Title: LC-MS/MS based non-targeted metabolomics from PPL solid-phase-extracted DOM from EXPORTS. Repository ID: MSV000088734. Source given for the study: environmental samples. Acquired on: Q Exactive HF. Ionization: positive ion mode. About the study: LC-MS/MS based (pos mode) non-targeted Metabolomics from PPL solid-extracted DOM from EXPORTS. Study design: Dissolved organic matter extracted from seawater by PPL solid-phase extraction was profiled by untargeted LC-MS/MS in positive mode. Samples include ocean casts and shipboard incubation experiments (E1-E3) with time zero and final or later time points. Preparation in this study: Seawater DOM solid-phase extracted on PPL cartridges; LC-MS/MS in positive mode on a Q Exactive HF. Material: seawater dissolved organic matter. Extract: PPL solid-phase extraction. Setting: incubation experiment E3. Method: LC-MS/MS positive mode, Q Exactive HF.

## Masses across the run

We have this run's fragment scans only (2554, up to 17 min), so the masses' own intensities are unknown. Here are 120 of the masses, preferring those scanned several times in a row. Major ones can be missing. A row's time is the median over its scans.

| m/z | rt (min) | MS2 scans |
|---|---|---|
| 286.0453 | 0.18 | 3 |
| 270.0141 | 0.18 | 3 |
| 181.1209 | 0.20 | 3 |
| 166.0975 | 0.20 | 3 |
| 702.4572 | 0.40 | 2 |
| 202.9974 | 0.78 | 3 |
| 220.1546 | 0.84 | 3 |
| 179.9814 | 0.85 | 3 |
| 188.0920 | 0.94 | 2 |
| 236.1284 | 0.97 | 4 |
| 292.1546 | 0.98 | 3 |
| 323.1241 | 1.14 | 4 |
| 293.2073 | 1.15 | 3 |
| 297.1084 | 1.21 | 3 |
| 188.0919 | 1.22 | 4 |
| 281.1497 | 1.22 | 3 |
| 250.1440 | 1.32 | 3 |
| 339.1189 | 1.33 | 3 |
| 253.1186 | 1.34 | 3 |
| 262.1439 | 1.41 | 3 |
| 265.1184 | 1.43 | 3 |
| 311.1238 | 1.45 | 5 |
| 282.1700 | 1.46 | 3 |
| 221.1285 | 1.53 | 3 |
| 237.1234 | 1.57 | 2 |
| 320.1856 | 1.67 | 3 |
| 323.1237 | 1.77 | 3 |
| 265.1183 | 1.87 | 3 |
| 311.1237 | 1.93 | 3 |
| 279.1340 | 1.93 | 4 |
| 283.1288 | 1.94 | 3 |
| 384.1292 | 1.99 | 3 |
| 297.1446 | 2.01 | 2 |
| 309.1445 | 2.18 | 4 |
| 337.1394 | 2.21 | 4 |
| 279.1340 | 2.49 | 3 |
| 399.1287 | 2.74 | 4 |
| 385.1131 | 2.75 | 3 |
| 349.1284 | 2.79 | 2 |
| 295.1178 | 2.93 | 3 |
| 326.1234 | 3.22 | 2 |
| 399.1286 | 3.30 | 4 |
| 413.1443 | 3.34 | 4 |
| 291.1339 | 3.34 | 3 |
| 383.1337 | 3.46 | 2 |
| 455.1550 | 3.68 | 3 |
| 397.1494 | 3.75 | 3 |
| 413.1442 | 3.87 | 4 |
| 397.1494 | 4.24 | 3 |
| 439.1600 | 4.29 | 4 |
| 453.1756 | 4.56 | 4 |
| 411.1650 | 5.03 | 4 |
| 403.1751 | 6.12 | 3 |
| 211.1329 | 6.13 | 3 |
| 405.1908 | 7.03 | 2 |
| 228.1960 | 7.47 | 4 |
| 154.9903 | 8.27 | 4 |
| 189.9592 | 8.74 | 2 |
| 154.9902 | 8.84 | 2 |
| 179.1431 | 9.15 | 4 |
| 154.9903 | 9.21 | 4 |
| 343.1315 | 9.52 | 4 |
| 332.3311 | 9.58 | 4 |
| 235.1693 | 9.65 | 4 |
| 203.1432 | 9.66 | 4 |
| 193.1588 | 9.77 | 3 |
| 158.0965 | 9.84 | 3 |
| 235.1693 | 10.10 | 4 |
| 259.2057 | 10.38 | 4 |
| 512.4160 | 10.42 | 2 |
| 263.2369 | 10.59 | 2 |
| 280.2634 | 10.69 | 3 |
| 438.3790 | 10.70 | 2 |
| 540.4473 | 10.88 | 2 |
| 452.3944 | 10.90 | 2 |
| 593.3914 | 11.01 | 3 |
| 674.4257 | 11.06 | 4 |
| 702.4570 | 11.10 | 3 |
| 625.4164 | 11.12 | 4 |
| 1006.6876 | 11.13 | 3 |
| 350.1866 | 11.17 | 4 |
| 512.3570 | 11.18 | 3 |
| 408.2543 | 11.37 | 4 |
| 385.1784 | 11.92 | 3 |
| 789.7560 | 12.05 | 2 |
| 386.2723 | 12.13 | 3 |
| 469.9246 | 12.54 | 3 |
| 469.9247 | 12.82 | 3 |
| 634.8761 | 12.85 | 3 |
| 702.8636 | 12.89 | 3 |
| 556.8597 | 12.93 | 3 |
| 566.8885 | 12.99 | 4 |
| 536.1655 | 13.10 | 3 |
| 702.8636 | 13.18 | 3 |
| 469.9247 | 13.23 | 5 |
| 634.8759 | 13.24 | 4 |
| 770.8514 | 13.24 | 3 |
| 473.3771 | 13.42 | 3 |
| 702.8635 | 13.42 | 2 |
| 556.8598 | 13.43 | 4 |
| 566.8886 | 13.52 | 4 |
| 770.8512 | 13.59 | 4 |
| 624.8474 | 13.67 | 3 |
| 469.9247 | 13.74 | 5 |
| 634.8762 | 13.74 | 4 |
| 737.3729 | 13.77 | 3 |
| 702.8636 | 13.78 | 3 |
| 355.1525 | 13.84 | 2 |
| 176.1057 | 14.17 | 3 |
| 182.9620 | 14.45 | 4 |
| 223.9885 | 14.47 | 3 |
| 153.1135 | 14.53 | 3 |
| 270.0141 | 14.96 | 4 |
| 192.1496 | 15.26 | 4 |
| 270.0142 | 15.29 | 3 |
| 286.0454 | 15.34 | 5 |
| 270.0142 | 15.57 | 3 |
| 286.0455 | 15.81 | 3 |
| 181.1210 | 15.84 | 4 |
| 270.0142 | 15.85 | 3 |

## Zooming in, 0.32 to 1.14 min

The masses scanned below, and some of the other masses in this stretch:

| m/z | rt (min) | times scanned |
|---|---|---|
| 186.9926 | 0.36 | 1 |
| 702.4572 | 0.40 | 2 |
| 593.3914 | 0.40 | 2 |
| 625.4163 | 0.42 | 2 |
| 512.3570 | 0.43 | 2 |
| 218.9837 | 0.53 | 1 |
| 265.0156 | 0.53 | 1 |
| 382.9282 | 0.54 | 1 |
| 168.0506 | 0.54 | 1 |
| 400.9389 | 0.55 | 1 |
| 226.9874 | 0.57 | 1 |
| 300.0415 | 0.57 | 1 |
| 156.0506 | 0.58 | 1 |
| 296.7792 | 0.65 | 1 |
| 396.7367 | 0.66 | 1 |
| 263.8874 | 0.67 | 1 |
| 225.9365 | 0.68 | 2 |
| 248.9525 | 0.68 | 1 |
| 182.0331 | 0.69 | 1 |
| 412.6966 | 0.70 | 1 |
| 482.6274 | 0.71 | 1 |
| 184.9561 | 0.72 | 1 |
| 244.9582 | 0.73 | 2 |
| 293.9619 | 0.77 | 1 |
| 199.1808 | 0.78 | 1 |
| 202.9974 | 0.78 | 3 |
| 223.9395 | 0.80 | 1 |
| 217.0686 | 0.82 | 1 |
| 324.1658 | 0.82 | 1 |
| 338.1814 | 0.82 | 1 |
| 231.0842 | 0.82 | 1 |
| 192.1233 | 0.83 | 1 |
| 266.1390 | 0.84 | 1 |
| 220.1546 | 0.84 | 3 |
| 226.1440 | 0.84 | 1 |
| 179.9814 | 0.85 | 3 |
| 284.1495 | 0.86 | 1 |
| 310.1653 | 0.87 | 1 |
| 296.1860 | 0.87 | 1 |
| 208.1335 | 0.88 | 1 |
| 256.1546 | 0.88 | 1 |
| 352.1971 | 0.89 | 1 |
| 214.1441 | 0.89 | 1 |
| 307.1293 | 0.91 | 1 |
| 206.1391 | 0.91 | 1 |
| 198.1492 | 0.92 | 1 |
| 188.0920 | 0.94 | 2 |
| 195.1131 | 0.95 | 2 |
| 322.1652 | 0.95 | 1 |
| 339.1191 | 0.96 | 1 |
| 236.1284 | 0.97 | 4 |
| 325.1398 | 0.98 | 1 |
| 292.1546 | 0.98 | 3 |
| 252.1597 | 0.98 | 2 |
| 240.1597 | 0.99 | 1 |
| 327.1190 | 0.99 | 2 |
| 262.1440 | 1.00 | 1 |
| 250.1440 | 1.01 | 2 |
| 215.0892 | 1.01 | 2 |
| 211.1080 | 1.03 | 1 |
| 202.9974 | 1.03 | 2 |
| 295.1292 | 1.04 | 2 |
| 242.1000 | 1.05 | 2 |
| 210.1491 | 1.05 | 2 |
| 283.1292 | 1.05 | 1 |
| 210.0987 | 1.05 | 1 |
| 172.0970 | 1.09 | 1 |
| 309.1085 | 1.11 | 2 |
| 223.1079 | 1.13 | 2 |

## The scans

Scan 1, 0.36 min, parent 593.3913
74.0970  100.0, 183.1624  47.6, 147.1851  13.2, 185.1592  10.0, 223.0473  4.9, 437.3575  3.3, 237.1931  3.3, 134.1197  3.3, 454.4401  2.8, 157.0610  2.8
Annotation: Tentative formulas, best first: C31H53N4O7+, score 0.13. Low-mass fragments fit 74.0970 C4H12N+.

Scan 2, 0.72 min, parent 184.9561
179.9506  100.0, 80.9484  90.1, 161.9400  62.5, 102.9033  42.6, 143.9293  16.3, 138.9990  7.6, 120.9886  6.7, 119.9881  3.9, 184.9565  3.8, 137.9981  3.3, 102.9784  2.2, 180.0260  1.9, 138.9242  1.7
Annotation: Likely inorganic or metal-containing ion. (p = 0.80)

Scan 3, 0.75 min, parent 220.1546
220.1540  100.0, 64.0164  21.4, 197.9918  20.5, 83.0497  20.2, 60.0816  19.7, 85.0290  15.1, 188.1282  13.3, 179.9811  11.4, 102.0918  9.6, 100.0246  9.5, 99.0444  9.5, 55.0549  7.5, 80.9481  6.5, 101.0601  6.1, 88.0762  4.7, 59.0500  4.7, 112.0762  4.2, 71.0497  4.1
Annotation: Ion formula C10H22NO4+; adduct and structure open. (p = 0.94).
Ranked candidates for C10H22NO4 [M]+: COC1OC(C)C(O)C([N+](C)(C)C)C1O: 0.28 | COC1OC(C)C(O)C(O)C1[N+](C)(C)C (in silico): 0.04 | not listed: 0.68
Peak formulas, by exact mass: 55.0549 C4H7+ | 59.0500 C3H7O+ | 60.0816 C3H10N+ | 71.0497 C4H7O+ | 83.0497 C5H7O+ | 85.0290 C4H5O2+ | 88.0762 C4H10NO+ | 99.0444 C5H7O2+ | 101.0601 C5H9O2+ | 102.0918 C5H12NO+ | 112.0762 C6H10NO+ | 188.1282 C9H18NO3+ (loss of CH4O) | 220.1540 precursor

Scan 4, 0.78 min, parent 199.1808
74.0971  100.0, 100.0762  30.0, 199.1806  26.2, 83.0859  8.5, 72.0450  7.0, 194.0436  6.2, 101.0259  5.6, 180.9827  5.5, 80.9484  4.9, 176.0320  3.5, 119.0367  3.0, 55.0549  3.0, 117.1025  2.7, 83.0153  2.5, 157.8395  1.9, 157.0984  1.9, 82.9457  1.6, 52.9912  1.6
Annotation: Likely formula C11H22N2O ([M+H]+, ion C11H23N2O+). (p = 0.93).
Ranked candidates for C11H22N2O [M+H]+: 3-cyclohexyl-1,1-diethylurea, CCN(CC)C(=O)NC1CCCCC1: 0.20 | not listed: 0.80
Peak formulas, by exact mass: 72.0450 C3H6NO+ | 74.0971 C4H12N+ | 83.0859 C6H11+ | 100.0762 C5H10NO+ (loss of C6H13N) | 199.1806 precursor

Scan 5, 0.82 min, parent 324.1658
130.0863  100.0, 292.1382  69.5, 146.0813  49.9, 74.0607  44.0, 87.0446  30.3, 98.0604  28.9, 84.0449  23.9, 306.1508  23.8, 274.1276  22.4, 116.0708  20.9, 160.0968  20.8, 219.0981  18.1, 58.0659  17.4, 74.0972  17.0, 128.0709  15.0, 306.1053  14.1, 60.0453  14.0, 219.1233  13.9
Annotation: Likely formula C13H25NO8 ([M+H]+, ion C13H26NO8+). (p = 0.85).
Peak formulas, by exact mass: 58.0659 C3H8N+ | 60.0453 C2H6NO+ | 74.0607 C3H8NO+ | 74.0972 C4H12N+ | 84.0449 C4H6NO+ | 87.0446 C4H7O2+ | 98.0604 C5H8NO+ | 116.0708 C5H10NO2+ | 128.0709 C6H10NO2+ | 130.0863 C6H12NO2+ | 146.0813 C6H12NO3+ | 160.0968 C7H14NO3+ | 219.1233 C10H19O5+

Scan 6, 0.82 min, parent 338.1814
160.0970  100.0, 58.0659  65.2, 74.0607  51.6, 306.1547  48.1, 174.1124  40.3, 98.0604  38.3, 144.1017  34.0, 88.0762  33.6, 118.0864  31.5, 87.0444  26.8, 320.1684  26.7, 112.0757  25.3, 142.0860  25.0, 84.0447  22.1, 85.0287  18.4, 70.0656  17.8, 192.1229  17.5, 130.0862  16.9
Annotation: Likely formula C14H27NO8 ([M+H]+, ion C14H28NO8+). (p = 0.93). Likely class: Organooxygen compounds.
Peak formulas, by exact mass: 58.0659 C3H8N+ | 70.0656 C4H8N+ | 74.0607 C3H8NO+ | 84.0447 C4H6NO+ | 85.0287 C4H5O2+ | 87.0444 C4H7O2+ | 88.0762 C4H10NO+ | 98.0604 C5H8NO+ | 112.0757 C6H10NO+ | 118.0864 C5H12NO2+ | 130.0862 C6H12NO2+ | 142.0860 C7H12NO2+ | 144.1017 C7H14NO2+ | 160.0970 C7H14NO3+ | 174.1124 C8H16NO3+ | 192.1229 C8H18NO4+ | 306.1547 C13H24NO7+ (loss of CH4O)

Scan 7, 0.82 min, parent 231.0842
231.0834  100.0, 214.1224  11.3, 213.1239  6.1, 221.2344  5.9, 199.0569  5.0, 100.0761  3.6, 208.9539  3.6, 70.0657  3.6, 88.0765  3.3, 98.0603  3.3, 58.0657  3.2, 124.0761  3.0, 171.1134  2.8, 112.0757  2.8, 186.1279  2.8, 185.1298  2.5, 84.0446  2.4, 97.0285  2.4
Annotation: Low-mass fragments fit 124.0761 C7H10NO+, 112.0757 C6H10NO+, 100.0761 C5H10NO+, 98.0603 C5H8NO+, 84.0446 C4H6NO+, 70.0657 C4H8N+, 58.0657 C3H8N+. Possible markers: 84.0446 (glutamate or glutamine fragment), 70.0657 (proline immonium).

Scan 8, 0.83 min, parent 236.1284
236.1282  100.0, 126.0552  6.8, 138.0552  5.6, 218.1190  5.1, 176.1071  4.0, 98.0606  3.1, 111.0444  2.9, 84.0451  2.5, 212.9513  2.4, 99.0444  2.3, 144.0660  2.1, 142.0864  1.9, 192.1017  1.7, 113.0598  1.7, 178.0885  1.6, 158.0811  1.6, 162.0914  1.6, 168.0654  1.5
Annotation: Ion formula C13H18NO3+; adduct and structure open. (p = 0.99).
Peak formulas, by exact mass: 84.0451 C4H6NO+ | 98.0606 C5H8NO+ | 99.0444 C5H7O2+ | 111.0444 C6H7O2+ | 113.0598 C6H9O2+ | 126.0552 C6H8NO2+ | 138.0552 C7H8NO2+ (loss of C6H10O) | 142.0864 C7H12NO2+ (loss of C6H6O) | 144.0660 C6H10NO3+ (loss of C7H8) | 158.0811 C7H12NO3+ (loss of C6H6) | 162.0914 C10H12NO+ (loss of C3H6O2) | 168.0654 C8H10NO3+ (loss of C5H8) | 176.1071 C11H14NO+ (loss of C2H4O2) | 192.1017 C11H14NO2+ (loss of C2H4O) | 218.1190 C13H16NO2+ (loss of H2O) | 236.1282 precursor

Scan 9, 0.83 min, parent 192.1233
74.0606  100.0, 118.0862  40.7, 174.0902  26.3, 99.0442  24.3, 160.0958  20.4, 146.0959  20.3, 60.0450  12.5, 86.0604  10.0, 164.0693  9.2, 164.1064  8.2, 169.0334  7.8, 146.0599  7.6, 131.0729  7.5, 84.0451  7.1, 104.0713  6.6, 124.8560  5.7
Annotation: Ion formula C8H18NO4+; adduct and structure open. (p = 1.00).
Ranked candidates for C8H17NO4 [M+H]+: 5-amino-4,6-dimethoxy-2-methyloxan-3-ol, COC1OC(C)C(O)C(OC)C1N: 0.09 | 4-amino-2-methoxy-4,6-dimethyloxane-3,5-diol, COC1OC(C)C(O)C(C)(N)C1O (in silico): 0.07 | 5-amino-2,3-dimethoxy-6-methyloxan-4-ol, COC1OC(C)C(N)C(O)C1OC: 0.06 | 2-methoxy-6-methyl-4-(methylamino)oxane-3,5-diol, CNC1C(O)C(C)OC(OC)C1O (in silico): 0.03 | not listed: 0.75
Peak formulas, by exact mass: 60.0450 C2H6NO+ | 74.0606 C3H8NO+ | 84.0451 C4H6NO+ | 86.0604 C4H8NO+ | 99.0442 C5H7O2+ | 104.0713 C4H10NO2+ (loss of C4H8O2) | 118.0862 C5H12NO2+ (loss of C3H6O2)

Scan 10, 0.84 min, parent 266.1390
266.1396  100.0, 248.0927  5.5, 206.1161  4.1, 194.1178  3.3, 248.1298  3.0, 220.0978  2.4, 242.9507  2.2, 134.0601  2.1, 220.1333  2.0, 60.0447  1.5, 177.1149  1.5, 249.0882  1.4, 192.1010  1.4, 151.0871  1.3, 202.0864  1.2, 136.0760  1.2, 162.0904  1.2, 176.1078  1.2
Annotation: Ion formula C14H20NO4+; adduct and structure open. (p = 0.96).
Peak formulas, by exact mass: 60.0447 C2H6NO+ | 134.0601 C8H8NO+ | 136.0760 C8H10NO+ | 176.1078 C11H14NO+ (loss of C3H6O3) | 194.1178 C11H16NO2+ (loss of C3H4O2) | 202.0864 C12H12NO2+ | 220.0978 C12H14NO3+ (loss of C2H6O) | 220.1333 C13H18NO2+ (loss of CH2O2) | 248.1298 C14H18NO3+ (loss of H2O) | 266.1396 precursor

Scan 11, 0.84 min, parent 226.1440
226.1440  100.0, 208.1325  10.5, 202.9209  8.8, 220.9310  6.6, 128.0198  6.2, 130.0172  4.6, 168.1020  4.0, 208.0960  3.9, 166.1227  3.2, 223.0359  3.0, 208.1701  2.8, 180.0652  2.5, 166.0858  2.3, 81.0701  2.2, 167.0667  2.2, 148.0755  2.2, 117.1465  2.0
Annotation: Best ion formula, uncertain: C12H20NO3+.

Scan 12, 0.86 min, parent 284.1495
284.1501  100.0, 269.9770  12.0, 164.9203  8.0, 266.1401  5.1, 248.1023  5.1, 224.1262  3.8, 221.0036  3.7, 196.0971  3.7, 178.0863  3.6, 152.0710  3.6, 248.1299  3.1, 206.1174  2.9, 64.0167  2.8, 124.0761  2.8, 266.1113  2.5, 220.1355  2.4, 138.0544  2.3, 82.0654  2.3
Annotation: Ion formula C14H22NO5+; adduct and structure open. This ion alone may not settle the call.

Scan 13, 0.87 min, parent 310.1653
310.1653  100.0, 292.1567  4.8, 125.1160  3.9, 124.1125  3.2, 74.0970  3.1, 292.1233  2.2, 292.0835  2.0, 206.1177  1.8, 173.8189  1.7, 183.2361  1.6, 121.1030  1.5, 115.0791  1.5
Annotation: Best ion formula, uncertain: C16H24NO5+. A better scan would help confirm this.

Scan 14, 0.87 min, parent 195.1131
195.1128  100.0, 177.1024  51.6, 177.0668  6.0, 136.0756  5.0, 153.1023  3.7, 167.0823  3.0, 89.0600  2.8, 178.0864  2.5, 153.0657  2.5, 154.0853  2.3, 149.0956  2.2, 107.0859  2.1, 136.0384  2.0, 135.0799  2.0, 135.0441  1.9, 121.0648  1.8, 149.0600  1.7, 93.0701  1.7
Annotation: Ion formula C10H15N2O2+; adduct and structure open. (p = 1.00).
Ranked candidates for C10H14N2O2 [M+H]+: Laccarin, CC(O)=C1C(O)=NC2C1=NCCC2C: 0.11 | not listed: 0.89
Peak formulas, by exact mass: 107.0859 C8H11+ (loss of C2H4N2O2) | 136.0756 C8H10NO+ (loss of C2H5NO) | 153.0657 C7H9N2O2+ (loss of C3H6) | 153.1023 C8H13N2O+ (loss of C2H2O) | 167.0823 C8H11N2O2+ (loss of C2H4) | 177.1024 C10H13N2O+ (loss of H2O) | 178.0864 C10H12NO2+ (loss of NH3) | 195.1128 precursor

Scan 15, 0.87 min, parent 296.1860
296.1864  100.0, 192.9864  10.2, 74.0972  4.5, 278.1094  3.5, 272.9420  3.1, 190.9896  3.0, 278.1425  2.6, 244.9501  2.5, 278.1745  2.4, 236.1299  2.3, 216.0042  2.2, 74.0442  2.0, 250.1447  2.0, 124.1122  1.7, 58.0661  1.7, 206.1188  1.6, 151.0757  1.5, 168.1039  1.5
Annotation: Mass differences fit C2H6O to 250.1447. Low-mass fragments fit 151.0757 C9H11O2+, 124.1122 C8H14N+.

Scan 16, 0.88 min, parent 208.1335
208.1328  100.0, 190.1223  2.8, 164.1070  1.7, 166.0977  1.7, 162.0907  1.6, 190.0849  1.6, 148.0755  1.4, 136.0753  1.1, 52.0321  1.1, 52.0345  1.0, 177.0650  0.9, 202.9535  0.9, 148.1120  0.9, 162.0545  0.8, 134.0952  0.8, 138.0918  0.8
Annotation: Ion formula C12H18NO2+; adduct and structure open.

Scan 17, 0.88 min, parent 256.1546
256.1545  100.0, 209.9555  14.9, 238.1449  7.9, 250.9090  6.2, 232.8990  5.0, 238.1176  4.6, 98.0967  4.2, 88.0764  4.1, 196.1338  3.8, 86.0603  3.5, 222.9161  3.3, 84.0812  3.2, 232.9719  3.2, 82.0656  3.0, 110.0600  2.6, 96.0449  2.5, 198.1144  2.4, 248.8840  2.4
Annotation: Best ion formula, uncertain: C13H22NO4+. A better scan would help confirm this.

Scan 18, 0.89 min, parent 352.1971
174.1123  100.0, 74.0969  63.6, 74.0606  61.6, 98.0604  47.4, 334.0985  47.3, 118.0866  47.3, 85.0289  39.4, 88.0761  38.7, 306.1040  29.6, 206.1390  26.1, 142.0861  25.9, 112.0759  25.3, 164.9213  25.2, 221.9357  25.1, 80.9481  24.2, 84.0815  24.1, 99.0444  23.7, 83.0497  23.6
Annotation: Likely formula C15H29NO8 ([M+H]+, ion C15H30NO8+). A better scan would help confirm this. (p = 0.89).
Peak formulas, by exact mass: 74.0606 C3H8NO+ | 74.0969 C4H12N+ | 83.0497 C5H7O+ | 84.0815 C5H10N+ | 85.0289 C4H5O2+ | 88.0761 C4H10NO+ | 98.0604 C5H8NO+ | 99.0444 C5H7O2+ | 112.0759 C6H10NO+ | 118.0866 C5H12NO2+ | 142.0861 C7H12NO2+ | 174.1123 C8H16NO3+ | 206.1390 C9H20NO4+

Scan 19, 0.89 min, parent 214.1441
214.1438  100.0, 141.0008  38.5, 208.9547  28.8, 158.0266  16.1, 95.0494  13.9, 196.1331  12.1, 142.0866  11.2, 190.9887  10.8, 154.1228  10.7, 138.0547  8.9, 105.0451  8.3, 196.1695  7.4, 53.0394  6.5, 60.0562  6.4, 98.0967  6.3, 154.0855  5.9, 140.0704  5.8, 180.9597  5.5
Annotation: Best ion formula, uncertain: C11H20NO3+. A better scan would help confirm this.

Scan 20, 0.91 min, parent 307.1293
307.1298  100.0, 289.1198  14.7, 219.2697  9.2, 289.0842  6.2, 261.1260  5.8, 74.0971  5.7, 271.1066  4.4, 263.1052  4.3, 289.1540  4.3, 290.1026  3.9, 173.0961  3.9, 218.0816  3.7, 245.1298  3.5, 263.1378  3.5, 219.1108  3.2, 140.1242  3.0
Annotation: Best ion formula, uncertain: C15H19N2O5+. A better scan would help confirm this.

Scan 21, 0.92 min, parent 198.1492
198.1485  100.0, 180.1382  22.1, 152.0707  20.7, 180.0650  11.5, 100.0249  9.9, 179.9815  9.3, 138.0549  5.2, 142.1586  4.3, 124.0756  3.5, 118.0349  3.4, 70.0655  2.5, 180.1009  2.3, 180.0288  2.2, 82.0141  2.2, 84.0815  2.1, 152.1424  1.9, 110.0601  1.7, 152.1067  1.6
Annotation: Ion formula C11H20NO2+; adduct and structure open. May be an in-source fragment.

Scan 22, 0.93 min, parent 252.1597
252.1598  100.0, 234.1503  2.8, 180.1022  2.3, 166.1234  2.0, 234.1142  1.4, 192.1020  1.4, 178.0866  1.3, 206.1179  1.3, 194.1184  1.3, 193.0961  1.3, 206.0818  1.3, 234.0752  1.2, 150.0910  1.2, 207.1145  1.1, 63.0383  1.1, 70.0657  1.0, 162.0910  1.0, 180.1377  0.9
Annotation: Best ion formula, uncertain: C14H22NO3+. (p = 0.77).
Peak formulas, by exact mass: 70.0657 C4H8N+ | 150.0910 C9H12NO+ | 162.0910 C10H12NO+ (loss of C4H10O2) | 166.1234 C10H16NO+ (loss of C4H6O2) | 178.0866 C10H12NO2+ (loss of C4H10O) | 180.1022 C10H14NO2+ (loss of C4H8O) | 192.1020 C11H14NO2+ (loss of C3H8O) | 194.1184 C11H16NO2+ (loss of C3H6O) | 206.1179 C12H16NO2+ (loss of C2H6O) | 234.1503 C14H20NO2+ (loss of H2O) | 252.1598 precursor

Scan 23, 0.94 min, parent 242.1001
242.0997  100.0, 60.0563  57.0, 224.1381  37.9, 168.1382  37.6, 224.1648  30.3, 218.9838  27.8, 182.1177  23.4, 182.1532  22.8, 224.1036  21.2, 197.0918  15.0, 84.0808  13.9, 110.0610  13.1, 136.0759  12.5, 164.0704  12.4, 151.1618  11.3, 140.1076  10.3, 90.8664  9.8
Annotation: Ion formula C9H17NNaO5+; adduct and structure open. This ion alone may not settle the call.

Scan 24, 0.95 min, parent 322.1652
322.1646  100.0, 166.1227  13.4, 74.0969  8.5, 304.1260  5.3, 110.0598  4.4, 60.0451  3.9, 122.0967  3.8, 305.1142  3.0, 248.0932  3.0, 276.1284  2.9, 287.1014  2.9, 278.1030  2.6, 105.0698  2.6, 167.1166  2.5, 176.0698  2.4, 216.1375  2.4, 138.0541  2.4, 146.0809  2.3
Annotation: Best ion formula, uncertain: C17H24NO5+. A better scan would help confirm this. (p = 0.72).
Peak formulas, by exact mass: 60.0451 C2H6NO+ | 74.0969 C4H12N+ | 105.0698 C8H9+ | 110.0598 C6H8NO+ | 122.0967 C8H12N+ | 146.0809 C6H12NO3+ | 166.1227 C10H16NO+ | 248.0932 C13H14NO4+ (loss of C4H10O) | 278.1030 C14H16NO5+ (loss of C3H8) | 322.1646 precursor

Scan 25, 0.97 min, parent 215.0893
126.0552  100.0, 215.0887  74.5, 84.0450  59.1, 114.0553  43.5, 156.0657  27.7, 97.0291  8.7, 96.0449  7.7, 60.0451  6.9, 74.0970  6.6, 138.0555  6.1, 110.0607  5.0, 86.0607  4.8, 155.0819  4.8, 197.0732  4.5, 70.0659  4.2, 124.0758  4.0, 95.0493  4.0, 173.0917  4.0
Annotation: Low-mass fragments fit 156.0657 C7H10NO3+, 138.0555 C7H8NO2+, 96.0449 C5H6NO+, 84.0450 C4H6NO+. Possible markers: 84.0450 (glutamate or glutamine fragment).

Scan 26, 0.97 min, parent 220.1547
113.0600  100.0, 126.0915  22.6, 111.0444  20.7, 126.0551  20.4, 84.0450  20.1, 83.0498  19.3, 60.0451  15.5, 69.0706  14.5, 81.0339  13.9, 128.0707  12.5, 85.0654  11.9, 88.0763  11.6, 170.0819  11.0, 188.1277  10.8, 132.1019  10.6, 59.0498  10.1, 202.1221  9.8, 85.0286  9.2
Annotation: Best ion formula, uncertain: C10H22NO4+. A better scan would help confirm this. (p = 0.77).
Peak formulas, by exact mass: 59.0498 C3H7O+ | 60.0451 C2H6NO+ | 69.0706 C5H9+ | 81.0339 C5H5O+ | 83.0498 C5H7O+ | 84.0450 C4H6NO+ | 85.0286 C4H5O2+ | 85.0654 C5H9O+ | 88.0763 C4H10NO+ | 111.0444 C6H7O2+ | 113.0600 C6H9O2+ | 126.0915 C7H12NO+ | 132.1019 C6H14NO2+ (loss of C4H8O2)

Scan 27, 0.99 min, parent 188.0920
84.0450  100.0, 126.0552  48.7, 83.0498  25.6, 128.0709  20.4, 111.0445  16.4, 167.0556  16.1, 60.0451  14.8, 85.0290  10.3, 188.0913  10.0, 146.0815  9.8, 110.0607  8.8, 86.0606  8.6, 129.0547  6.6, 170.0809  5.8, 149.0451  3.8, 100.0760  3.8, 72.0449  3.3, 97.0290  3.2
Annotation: Ion formula C8H14NO4+; adduct and structure open. (p = 1.00).
Peak formulas, by exact mass: 60.0451 C2H6NO+ | 83.0498 C5H7O+ | 84.0450 C4H6NO+ | 85.0290 C4H5O2+ | 86.0606 C4H8NO+ | 110.0607 C6H8NO+ (loss of C2H6O3) | 111.0445 C6H7O2+ (loss of C2H7NO2) | 126.0552 C6H8NO2+ (loss of C2H6O2) | 128.0709 C6H10NO2+ (loss of C2H4O2) | 129.0547 C6H9O3+ (loss of C2H5NO) | 146.0815 C6H12NO3+ (loss of C2H2O) | 170.0809 C8H12NO3+ (loss of H2O) | 188.0913 precursor

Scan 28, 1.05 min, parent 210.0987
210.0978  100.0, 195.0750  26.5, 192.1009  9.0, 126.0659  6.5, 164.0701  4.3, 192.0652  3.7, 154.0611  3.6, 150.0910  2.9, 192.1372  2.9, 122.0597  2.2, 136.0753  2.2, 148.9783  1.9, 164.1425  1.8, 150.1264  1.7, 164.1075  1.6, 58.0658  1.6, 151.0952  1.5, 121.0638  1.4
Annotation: Likely formula C8H11N5O2 ([M+H]+, ion C8H12N5O2+). (p = 0.94).
Ranked candidates for C8H11N5O2 [M+H]+: 8-hydroxy-6-imino-1,3,9-trimethylpurin-2-one, Cn1c(=N)c2nc(O)n(C)c2n(C)c1=O: 0.08 | 2-amino-6-methoxy-7,9-dimethylpurin-8-one, COc1nc(N)nc2c1n(C)c(=O)n2C: 0.06 | 8-Aminocaffeine, Cn1c(=O)c2c(nc(N)n2C)n(C)c1=O: 0.04 | Cn1c(=O)c2c(nc(O)n2C)n(C)c1=N (in silico): 0.03 | not listed: 0.79
Peak formulas, by exact mass: 58.0658 C3H8N+ | 126.0659 C5H8N3O+ (loss of C3H4N2O) | 150.0910 C7H10N4+• | 154.0611 C6H8N3O2+ (loss of C2H4N2) | 164.0701 C7H8N4O+• | 192.0652 C8H8N4O2+• | 195.0750 C7H9N5O2+• | 210.0978 precursor

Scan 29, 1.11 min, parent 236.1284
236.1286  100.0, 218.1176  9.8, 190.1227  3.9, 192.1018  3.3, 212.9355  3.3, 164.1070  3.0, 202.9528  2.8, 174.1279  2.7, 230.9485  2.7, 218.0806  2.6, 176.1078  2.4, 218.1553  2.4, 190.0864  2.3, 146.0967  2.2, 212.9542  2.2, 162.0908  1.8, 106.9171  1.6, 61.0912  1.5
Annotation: Ion formula C13H18NO3+; adduct and structure open. (p = 0.97).
Peak formulas, by exact mass: 146.0967 C10H12N+ (loss of C3H6O3) | 164.1070 C10H14NO+ (loss of C3H4O2) | 174.1279 C12H16N+ (loss of CH2O3) | 176.1078 C11H14NO+ (loss of C2H4O2) | 190.0864 C11H12NO2+ (loss of C2H6O) | 190.1227 C12H16NO+ (loss of CH2O2) | 192.1018 C11H14NO2+ (loss of C2H4O) | 218.1176 C13H16NO2+ (loss of H2O) | 236.1286 precursor

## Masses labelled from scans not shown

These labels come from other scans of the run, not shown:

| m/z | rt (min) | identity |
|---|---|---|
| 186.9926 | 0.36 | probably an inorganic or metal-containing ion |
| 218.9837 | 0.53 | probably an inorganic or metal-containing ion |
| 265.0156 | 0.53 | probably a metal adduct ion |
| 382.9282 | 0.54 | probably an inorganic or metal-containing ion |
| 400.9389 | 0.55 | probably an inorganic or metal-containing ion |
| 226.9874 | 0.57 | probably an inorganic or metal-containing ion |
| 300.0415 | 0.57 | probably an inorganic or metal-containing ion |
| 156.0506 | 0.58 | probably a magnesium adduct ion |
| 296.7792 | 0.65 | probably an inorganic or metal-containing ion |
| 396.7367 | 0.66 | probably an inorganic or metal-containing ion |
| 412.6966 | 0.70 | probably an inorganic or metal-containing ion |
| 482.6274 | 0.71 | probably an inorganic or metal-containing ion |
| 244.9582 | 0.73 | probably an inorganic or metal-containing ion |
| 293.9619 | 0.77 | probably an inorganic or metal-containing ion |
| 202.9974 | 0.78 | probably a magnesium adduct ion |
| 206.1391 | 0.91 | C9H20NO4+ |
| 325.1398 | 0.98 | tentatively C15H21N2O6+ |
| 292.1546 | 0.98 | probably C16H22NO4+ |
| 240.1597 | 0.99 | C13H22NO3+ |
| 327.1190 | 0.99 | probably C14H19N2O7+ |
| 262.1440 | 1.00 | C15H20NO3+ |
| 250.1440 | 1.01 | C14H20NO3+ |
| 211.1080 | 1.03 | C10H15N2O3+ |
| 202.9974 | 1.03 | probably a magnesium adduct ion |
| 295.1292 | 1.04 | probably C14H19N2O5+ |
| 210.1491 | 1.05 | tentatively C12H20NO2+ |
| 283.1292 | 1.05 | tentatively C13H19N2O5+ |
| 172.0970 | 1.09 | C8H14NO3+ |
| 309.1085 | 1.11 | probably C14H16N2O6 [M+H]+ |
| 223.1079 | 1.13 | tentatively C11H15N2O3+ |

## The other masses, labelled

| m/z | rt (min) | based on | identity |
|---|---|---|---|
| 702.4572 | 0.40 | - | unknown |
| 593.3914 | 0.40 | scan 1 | unknown |
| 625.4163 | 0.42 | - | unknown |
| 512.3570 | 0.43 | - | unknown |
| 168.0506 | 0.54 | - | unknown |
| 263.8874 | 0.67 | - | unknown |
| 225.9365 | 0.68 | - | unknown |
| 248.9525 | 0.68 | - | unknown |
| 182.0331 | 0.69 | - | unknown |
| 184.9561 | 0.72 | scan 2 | probably an inorganic or metal-containing ion |
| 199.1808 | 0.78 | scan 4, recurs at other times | probably C11H22N2O [M+H]+ (perhaps background, or a peak's tail) |
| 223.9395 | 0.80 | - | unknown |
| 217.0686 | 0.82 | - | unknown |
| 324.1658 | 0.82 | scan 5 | probably C13H25NO8 [M+H]+ |
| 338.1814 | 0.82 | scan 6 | probably C14H27NO8 [M+H]+ |
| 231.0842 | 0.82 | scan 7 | unknown |
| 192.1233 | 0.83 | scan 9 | C8H18NO4+ |
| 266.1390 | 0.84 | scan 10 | C14H20NO4+ |
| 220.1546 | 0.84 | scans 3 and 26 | C10H22NO4+ |
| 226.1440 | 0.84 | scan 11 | tentatively C12H20NO3+ |
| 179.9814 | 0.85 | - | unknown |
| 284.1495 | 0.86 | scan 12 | probably C14H22NO5+ |
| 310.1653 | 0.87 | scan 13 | tentatively C16H24NO5+ |
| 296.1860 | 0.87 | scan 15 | unknown |
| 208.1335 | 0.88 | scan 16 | probably C12H18NO2+ |
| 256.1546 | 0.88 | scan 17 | tentatively C13H22NO4+ |
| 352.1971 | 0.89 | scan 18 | probably C15H29NO8 [M+H]+ |
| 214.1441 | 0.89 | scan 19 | tentatively C11H20NO3+ |
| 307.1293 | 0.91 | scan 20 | tentatively C15H19N2O5+ |
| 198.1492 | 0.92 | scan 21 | probably C11H20NO2+ |
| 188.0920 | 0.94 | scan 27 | C8H14NO4+ |
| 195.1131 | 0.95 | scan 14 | C10H15N2O2+ |
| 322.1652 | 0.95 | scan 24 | tentatively C17H24NO5+ |
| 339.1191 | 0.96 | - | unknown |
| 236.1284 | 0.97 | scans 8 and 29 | C13H18NO3+ |
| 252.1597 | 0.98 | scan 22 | tentatively C14H22NO3+ |
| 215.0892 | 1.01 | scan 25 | unknown |
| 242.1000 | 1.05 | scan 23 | probably C9H17NNaO5+ |
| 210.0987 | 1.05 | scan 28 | probably C8H11N5O2 [M+H]+ |